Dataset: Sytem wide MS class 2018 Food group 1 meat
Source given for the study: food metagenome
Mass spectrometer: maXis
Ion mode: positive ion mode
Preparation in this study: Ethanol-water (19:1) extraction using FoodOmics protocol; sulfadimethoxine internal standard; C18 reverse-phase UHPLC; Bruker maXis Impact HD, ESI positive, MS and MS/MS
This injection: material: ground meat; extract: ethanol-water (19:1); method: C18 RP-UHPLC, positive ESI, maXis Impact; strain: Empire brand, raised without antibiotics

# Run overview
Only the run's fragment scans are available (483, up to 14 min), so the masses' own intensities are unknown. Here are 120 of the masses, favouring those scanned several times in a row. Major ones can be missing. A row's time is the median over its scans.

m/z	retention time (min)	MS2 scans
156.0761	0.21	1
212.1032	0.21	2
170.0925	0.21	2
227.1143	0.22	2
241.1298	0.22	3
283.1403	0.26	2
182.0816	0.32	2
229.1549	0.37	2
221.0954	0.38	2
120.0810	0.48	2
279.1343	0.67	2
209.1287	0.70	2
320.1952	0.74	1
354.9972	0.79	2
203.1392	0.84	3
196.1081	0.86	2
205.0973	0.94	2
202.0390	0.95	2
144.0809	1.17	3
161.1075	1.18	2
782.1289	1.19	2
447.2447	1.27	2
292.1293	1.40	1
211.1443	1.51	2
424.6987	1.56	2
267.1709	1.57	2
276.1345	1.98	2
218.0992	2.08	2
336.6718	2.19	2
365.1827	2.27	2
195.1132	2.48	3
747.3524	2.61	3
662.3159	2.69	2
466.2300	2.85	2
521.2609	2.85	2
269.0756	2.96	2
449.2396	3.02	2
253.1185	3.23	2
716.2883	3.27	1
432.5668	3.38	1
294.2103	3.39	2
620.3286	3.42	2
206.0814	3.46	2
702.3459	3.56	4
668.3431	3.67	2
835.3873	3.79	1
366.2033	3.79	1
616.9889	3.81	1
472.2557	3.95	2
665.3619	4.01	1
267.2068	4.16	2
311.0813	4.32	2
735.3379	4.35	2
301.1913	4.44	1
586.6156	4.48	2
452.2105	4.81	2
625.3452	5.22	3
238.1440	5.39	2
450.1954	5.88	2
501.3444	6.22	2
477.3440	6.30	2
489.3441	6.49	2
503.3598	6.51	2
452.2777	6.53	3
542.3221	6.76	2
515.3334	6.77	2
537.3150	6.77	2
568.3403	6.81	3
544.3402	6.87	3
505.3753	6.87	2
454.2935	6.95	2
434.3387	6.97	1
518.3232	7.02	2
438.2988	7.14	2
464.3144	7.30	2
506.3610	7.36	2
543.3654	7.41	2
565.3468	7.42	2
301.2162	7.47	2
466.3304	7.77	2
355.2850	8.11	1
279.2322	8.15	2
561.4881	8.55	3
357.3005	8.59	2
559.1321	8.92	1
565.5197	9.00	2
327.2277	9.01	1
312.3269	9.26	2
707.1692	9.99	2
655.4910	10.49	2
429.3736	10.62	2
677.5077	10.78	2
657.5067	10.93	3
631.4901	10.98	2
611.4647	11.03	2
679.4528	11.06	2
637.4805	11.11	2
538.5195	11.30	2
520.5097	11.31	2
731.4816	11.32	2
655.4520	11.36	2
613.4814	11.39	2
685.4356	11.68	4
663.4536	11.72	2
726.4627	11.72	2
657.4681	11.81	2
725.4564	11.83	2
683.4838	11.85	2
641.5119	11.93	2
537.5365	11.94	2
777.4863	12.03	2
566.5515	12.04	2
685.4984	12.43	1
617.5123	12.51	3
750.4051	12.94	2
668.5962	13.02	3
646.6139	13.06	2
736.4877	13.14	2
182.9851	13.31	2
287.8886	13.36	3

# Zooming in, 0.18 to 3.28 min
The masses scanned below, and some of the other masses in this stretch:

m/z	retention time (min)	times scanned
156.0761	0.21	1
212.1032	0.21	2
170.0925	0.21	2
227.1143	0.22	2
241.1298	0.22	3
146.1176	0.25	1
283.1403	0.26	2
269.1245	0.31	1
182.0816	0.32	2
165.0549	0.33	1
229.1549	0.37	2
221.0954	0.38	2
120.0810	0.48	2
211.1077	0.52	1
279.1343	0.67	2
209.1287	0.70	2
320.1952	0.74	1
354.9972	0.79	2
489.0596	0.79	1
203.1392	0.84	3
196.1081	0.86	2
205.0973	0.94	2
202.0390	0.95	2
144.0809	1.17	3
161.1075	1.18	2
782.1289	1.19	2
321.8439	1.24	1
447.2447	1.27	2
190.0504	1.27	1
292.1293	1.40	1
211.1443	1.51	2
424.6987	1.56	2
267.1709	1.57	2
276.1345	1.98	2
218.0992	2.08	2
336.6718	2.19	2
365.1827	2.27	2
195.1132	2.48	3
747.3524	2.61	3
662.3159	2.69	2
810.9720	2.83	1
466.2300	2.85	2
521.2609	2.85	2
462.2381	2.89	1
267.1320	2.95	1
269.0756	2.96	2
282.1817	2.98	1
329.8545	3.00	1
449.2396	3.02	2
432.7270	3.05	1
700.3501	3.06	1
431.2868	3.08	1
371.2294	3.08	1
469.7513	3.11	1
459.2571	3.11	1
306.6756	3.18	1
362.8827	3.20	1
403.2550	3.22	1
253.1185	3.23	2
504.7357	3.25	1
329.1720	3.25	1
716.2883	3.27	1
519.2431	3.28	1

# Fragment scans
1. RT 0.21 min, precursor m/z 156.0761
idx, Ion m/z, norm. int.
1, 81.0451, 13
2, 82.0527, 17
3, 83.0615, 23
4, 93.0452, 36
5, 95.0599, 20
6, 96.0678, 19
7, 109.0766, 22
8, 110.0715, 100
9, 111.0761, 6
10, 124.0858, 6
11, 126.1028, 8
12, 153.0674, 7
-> [M+H]+ of C6H9N3O2, probably histidine, NC(Cc1c[nH]cn1)C(=O)O. (p = 0.90). Class: Carboxylic acids and derivatives.
Peaks:
  81.0451: C4H5N2+ (*Cc1c[nH]cn1)
  83.0615: C4H7N2+ (*Cc1c[nH]cn1)
  93.0452: C5H5N2+ (CH5NO2 lost)
  95.0599: C5H7N2+ (CH3NO2 lost)
  110.0715: C5H8N3+ histidine immonium
Possible structures for C6H9N3O2 [M+H]+ (probability):
  histidine, NC(Cc1c[nH]cn1)C(=O)O (0.90)
  something else (0.10)

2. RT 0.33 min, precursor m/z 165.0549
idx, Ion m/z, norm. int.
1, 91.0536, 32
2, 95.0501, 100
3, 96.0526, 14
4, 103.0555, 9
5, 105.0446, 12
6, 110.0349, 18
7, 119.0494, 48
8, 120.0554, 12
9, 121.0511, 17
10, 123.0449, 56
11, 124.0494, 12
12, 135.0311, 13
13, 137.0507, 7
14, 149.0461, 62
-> Ion formula probably C9H9O3+. A better scan would help confirm this. (p = 0.77).
Peaks:
  91.0536: C7H7+ (C2H2O3 lost)
  95.0501: C6H7O+ (C3H2O2 lost)
  103.0555: C8H7+ (CH2O3 lost)
  119.0494: C8H7O+ (CH2O2 lost)
  123.0449: C7H7O2+ (C2H2O lost)

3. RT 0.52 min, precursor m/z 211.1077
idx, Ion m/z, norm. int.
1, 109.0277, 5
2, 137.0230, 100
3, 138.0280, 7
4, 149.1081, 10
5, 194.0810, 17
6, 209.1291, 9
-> Likely formula C10H14N2O3 ([M+H]+, ion C10H15N2O3+). (p = 0.73). Class: Benzene and substituted derivatives.
Peaks:
  137.0230: C7H5O3+ (C3H10N2 lost)
  149.1081: C9H13N2+ (CH2O3 lost)
  194.0810: C10H12NO3+ (NH3 lost)
Possible structures for C10H14N2O3 [M+H]+ (probability):
  N-(3-aminopropyl)-2,3-dihydroxybenzamide, NCCCNC(=O)c1cccc(O)c1O (0.46)
  N-(3-aminopropyl)-2,5-dihydroxybenzamide, NCCCNC(=O)c1cc(O)ccc1O (0.08)
  N-(3-aminopropyl)-3,4-dihydroxybenzamide, NCCCNC(=O)c1ccc(O)c(O)c1 (0.06)
  something else (0.40)

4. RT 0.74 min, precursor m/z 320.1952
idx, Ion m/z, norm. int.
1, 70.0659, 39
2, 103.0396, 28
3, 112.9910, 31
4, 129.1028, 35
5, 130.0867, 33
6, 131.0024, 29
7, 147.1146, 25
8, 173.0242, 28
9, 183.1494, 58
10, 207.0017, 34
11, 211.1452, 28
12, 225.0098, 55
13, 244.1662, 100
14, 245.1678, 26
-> By mass alone: 130.0867 C6H12NO2+, 129.1028 C6H13N2O+, 103.0396 C4H7O3+, 70.0659 C4H8N+. Possible markers: 70.0659 (proline immonium).

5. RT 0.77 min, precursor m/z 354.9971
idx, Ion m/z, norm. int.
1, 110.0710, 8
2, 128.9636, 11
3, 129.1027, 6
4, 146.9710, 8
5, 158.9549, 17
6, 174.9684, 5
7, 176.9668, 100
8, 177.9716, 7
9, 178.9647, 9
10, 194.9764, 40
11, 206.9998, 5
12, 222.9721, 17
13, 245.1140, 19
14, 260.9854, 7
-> Reads as inorganic or metal-containing ion. (p = 0.80)

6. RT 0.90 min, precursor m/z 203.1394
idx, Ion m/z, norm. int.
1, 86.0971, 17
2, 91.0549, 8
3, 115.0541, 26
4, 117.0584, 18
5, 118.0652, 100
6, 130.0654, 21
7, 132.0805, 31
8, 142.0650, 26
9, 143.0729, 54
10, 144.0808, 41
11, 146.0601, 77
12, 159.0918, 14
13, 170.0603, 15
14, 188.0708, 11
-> [M+H]+ of C9H18N2O3; a weak lead is Ala-Leu, CC(C)CC(NC(=O)C(C)N)C(=O)O or something close to it. Some main peaks are unassigned, so the spectrum may be mixed.

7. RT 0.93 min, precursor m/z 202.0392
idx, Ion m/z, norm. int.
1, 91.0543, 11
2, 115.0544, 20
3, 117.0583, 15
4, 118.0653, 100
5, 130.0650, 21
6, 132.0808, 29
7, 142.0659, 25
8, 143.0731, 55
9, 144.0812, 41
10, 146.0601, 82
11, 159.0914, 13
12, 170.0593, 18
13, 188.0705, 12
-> No confident match or formula.

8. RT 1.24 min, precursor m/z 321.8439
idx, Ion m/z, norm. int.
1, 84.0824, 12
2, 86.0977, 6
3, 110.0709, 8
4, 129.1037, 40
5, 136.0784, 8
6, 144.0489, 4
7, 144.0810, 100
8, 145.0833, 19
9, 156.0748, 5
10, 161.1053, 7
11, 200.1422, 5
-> By mass alone: 110.0709 C5H8N3+.

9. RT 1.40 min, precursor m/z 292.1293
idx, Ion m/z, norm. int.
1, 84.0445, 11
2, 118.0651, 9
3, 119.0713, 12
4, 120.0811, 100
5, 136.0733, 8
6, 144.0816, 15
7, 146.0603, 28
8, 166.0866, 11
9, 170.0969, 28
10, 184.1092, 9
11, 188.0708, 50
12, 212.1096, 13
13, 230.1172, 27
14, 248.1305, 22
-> Ion formula C14H18N3O4+; adduct and structure open. (p = 0.94). Class: Carboxylic acids and derivatives. A better scan would help confirm this.
Peaks:
  84.0445: C4H6NO+
  118.0651: C8H8N+
  119.0713: C5H11O3+
  120.0811: C8H10N+
  144.0816: C10H10N+
  146.0603: C9H8NO+
  166.0866: C9H12NO2+
  170.0969: C12H12N+
  184.1092: C8H14N3O2+
  188.0708: C11H10NO2+

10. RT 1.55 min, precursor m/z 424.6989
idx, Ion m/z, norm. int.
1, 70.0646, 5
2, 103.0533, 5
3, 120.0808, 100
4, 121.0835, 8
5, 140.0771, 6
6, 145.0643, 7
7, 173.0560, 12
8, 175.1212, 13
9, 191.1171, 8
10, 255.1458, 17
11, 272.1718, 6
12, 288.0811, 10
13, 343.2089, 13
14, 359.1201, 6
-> By mass alone: 173.0560 C6H9N2O4+, 120.0808 C8H10N+. Possible markers: 120.0808 (phenylalanine immonium).

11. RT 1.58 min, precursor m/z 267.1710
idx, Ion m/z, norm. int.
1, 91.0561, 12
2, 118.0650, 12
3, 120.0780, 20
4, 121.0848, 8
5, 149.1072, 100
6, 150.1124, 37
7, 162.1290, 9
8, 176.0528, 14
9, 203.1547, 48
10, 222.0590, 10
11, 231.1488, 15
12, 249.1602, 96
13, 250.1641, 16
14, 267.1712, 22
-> Candidate ion formulas, none certain: C14H23N2O3+, score 0.94. Top candidate: [M+H]+ of C14H22N2O3. Under C14H23N2O3+: assigned ions: 249.1602 C14H21N2O2+, 203.1547 C13H19N2+, 162.1290 C11H16N+, 149.1072 C9H13N2+, 118.0650 C8H8N+. Precursor loses H2O to 249.1602, CH2O2 + H2O to 203.1547.

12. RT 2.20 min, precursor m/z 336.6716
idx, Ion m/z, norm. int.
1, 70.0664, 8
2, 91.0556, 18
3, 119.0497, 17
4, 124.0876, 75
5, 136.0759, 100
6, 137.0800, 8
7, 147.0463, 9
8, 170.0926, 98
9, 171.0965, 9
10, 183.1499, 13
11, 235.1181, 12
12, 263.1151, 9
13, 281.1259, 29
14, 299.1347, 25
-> By mass alone: 136.0759 C8H10NO+. Possible markers: 136.0759 (tyrosine immonium).

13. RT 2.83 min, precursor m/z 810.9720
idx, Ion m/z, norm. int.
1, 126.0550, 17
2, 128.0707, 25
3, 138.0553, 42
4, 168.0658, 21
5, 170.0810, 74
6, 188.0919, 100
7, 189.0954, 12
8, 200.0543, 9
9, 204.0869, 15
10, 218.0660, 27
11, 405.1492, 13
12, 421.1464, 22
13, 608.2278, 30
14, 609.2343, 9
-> By mass alone: 168.0658 C8H10NO3+, 138.0553 C7H8NO2+, 128.0707 C6H10NO2+, 126.0550 C6H8NO2+.

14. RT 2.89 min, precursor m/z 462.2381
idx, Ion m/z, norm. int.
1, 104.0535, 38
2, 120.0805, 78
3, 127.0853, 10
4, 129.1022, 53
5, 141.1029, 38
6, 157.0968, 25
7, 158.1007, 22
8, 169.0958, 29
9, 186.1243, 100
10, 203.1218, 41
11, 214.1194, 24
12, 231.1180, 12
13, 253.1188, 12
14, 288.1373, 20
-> By mass alone: 141.1029 C7H13N2O+, 120.0805 C8H10N+. Possible markers: 120.0805 (phenylalanine immonium).

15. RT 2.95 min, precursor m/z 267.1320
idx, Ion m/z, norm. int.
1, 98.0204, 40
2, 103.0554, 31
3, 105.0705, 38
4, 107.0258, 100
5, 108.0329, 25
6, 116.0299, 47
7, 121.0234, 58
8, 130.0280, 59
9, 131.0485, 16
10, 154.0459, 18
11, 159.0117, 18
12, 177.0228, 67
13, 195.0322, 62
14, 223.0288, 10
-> Ion formula C11H20N2NaO4+; adduct and structure open. Another ion of the same compound would help confirm this. Some main peaks are unassigned, so the spectrum may be mixed.

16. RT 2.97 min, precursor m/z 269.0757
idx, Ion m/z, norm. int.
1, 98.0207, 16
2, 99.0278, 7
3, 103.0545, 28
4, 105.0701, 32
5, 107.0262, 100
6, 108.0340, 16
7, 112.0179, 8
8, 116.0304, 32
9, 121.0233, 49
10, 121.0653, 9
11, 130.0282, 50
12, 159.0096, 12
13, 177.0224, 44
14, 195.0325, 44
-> By mass alone: 103.0545 C8H7+.

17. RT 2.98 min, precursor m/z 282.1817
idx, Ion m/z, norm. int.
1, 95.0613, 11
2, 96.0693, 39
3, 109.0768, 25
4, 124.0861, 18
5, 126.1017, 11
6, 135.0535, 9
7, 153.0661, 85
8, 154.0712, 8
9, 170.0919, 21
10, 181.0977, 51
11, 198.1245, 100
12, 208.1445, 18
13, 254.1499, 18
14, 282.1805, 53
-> Ion formula probably C14H24N3O3+. (p = 0.56).
Peaks:
  95.0613: C5H7N2+
  109.0768: C6H9N2+
  153.0661: C7H9N2O2+
  170.0919: C7H12N3O2+
  181.0977: C9H13N2O2+
  198.1245: C9H16N3O2+ (C5H8O lost)
  208.1445: C11H18N3O+ (C3H6O2 lost)
  254.1499: C12H20N3O3+ (C2H4 lost)
  282.1805: precursor
Possible structures for C14H23N3O3 [M+H]+ (probability):
  CCCCC(=O)NC(Cc1cncn1C)C(=O)OCC (in silico) (0.13)
  something else (0.87)

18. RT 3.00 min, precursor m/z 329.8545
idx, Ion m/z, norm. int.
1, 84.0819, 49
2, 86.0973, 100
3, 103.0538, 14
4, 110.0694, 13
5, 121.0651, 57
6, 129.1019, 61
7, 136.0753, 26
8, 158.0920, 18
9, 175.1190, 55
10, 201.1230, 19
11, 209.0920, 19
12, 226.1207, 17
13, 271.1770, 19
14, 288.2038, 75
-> By mass alone: 121.0651 C8H9O+, 86.0973 C5H12N+. Possible markers: 86.0973 (leucine or isoleucine immonium).

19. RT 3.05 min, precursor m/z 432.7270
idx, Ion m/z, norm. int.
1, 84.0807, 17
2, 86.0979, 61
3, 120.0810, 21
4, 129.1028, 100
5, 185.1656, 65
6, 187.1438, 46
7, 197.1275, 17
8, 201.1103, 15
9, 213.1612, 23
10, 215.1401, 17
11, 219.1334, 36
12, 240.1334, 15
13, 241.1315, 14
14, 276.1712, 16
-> By mass alone: 129.1028 C6H13N2O+, 120.0810 C8H10N+, 84.0807 C5H10N+. Possible markers: 120.0810 (phenylalanine immonium), 84.0807 (lysine or pipecolate immonium).

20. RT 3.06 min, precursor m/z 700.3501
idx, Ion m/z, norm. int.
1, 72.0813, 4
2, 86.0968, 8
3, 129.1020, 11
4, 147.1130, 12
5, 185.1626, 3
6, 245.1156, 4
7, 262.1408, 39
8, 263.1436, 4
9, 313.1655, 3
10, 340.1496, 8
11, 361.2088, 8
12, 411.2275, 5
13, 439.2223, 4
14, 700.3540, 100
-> Candidate ion formulas, none certain: C40H45F3N5O3+, score 0.40. By mass alone: 147.1130 C6H15N2O2+, 86.0968 C5H12N+, 72.0813 C4H10N+. Possible markers: 86.0968 (leucine or isoleucine immonium).

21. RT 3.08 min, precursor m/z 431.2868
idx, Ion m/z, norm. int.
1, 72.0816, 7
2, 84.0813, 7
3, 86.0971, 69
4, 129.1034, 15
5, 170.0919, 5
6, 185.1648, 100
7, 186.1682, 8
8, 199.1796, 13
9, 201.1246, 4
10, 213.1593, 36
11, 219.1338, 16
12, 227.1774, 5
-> Likely formula C20H38N4O6 ([M+H]+, ion C20H39N4O6+). (p = 0.81). Class: Polypeptides.
Peaks:
  72.0816: C4H10N+
  84.0813: C5H10N+
  86.0971: C5H12N+
  129.1034: C6H13N2O+
  170.0919: C7H12N3O2+
  185.1648: C10H21N2O+
  201.1246: C9H17N2O3+
  219.1338: C9H19N2O4+

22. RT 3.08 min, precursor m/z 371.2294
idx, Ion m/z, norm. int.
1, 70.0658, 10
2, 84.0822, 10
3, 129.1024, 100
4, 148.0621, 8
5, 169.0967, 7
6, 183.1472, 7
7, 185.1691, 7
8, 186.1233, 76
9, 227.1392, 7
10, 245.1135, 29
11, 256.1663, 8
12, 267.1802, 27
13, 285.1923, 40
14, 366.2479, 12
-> Ion formula probably C17H31N4O5+. (p = 0.54).
Peaks:
  70.0658: C4H8N+
  129.1024: C6H13N2O+
  169.0967: C8H13N2O2+
  186.1233: C8H16N3O2+
  227.1392: C11H19N2O3+
  245.1135: C10H17N2O5+
  256.1663: C12H22N3O3+
  285.1923: C13H25N4O3+ (C4H6O2 lost)

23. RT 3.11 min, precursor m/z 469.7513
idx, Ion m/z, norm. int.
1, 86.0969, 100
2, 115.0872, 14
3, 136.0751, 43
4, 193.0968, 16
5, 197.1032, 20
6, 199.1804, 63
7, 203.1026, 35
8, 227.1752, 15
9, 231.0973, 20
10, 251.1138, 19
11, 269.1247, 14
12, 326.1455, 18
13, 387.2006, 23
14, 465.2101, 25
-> By mass alone: 115.0872 C5H11N2O+, 86.0969 C5H12N+. Possible markers: 86.0969 (leucine or isoleucine immonium).

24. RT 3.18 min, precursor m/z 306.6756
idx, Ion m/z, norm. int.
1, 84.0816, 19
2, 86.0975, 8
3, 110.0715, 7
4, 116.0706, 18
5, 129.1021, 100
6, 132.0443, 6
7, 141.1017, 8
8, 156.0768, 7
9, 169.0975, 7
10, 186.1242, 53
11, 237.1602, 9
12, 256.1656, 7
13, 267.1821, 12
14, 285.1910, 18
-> By mass alone: 84.0816 C5H10N+. Possible markers: 84.0816 (lysine or pipecolate immonium).

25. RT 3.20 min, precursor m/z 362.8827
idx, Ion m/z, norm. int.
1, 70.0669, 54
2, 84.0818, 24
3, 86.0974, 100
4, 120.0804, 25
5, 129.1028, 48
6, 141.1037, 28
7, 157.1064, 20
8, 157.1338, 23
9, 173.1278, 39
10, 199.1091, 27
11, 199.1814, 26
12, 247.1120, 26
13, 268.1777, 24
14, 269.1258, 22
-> By mass alone: 157.1338 C8H17N2O+, 129.1028 C6H13N2O+.

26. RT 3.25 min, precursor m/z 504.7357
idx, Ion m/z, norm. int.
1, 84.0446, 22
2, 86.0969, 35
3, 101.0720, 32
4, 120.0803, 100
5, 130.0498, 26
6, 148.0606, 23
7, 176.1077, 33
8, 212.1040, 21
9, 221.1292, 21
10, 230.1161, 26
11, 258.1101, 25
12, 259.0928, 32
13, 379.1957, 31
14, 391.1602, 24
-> By mass alone: 130.0498 C5H8NO3+, 86.0969 C5H12N+, 84.0446 C4H6NO+. Possible markers: 86.0969 (leucine or isoleucine immonium), 84.0446 (glutamate or glutamine fragment).

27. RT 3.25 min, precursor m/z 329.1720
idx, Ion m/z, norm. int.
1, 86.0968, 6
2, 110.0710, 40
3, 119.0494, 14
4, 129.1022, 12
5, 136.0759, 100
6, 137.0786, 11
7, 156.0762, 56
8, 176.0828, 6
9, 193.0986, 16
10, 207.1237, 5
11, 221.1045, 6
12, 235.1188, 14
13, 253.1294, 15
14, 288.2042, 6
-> By mass alone: 136.0759 C8H10NO+, 110.0710 C5H8N3+, 86.0968 C5H12N+. Possible markers: 136.0759 (tyrosine immonium), 110.0710 (histidine immonium).

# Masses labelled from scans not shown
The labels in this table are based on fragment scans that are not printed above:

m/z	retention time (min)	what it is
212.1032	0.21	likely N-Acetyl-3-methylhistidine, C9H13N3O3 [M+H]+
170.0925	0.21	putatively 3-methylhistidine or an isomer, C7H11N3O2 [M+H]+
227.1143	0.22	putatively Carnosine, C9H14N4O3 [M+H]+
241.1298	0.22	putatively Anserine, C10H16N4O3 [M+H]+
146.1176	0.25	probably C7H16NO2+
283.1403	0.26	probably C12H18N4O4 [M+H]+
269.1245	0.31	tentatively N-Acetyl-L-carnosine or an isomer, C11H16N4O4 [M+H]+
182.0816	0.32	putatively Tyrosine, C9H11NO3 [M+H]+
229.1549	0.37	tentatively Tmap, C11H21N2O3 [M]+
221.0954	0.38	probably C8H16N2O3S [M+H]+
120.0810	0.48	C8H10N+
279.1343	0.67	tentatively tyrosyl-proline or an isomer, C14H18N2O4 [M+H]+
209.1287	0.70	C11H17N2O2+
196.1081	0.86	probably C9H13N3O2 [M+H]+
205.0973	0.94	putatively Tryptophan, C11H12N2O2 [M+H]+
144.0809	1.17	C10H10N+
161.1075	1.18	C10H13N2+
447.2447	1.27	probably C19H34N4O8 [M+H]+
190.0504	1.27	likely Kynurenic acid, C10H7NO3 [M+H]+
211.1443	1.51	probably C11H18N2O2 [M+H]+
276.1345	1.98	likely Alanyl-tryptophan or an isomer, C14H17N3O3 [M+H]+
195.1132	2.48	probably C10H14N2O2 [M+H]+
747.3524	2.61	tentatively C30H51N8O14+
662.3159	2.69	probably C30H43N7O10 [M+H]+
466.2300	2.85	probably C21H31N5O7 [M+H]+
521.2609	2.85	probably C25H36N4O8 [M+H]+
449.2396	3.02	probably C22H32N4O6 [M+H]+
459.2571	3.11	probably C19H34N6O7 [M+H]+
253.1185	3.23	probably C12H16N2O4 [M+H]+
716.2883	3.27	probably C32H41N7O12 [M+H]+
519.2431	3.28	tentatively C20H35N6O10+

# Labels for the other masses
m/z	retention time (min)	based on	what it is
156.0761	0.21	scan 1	likely histidine, C6H9N3O2 [M+H]+
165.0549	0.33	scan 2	tentatively C9H9O3+
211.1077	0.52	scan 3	probably C10H14N2O3 [M+H]+
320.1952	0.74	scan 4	no label
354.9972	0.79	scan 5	probably an inorganic or metal-containing ion
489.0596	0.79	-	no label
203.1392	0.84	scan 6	tentatively Ala-Leu or an isomer, C9H18N2O3 [M+H]+ (the spectrum may be mixed)
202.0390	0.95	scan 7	no label
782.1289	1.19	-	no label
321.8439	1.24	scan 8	no label
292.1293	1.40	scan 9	probably C14H18N3O4+
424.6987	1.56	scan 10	no label
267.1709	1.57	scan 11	no label
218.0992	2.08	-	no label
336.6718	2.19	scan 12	no label
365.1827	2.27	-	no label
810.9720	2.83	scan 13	no label
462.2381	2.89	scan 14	no label
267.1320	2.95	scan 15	probably C11H20N2NaO4+ (the spectrum may be mixed)
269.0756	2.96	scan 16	no label
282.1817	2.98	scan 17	tentatively C14H24N3O3+
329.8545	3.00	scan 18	no label
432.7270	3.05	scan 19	no label
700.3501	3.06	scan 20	no label
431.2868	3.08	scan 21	probably C20H38N4O6 [M+H]+
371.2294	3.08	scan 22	tentatively C17H31N4O5+
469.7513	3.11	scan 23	no label
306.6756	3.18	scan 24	no label
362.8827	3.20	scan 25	no label
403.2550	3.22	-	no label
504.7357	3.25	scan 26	no label
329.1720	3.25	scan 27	no label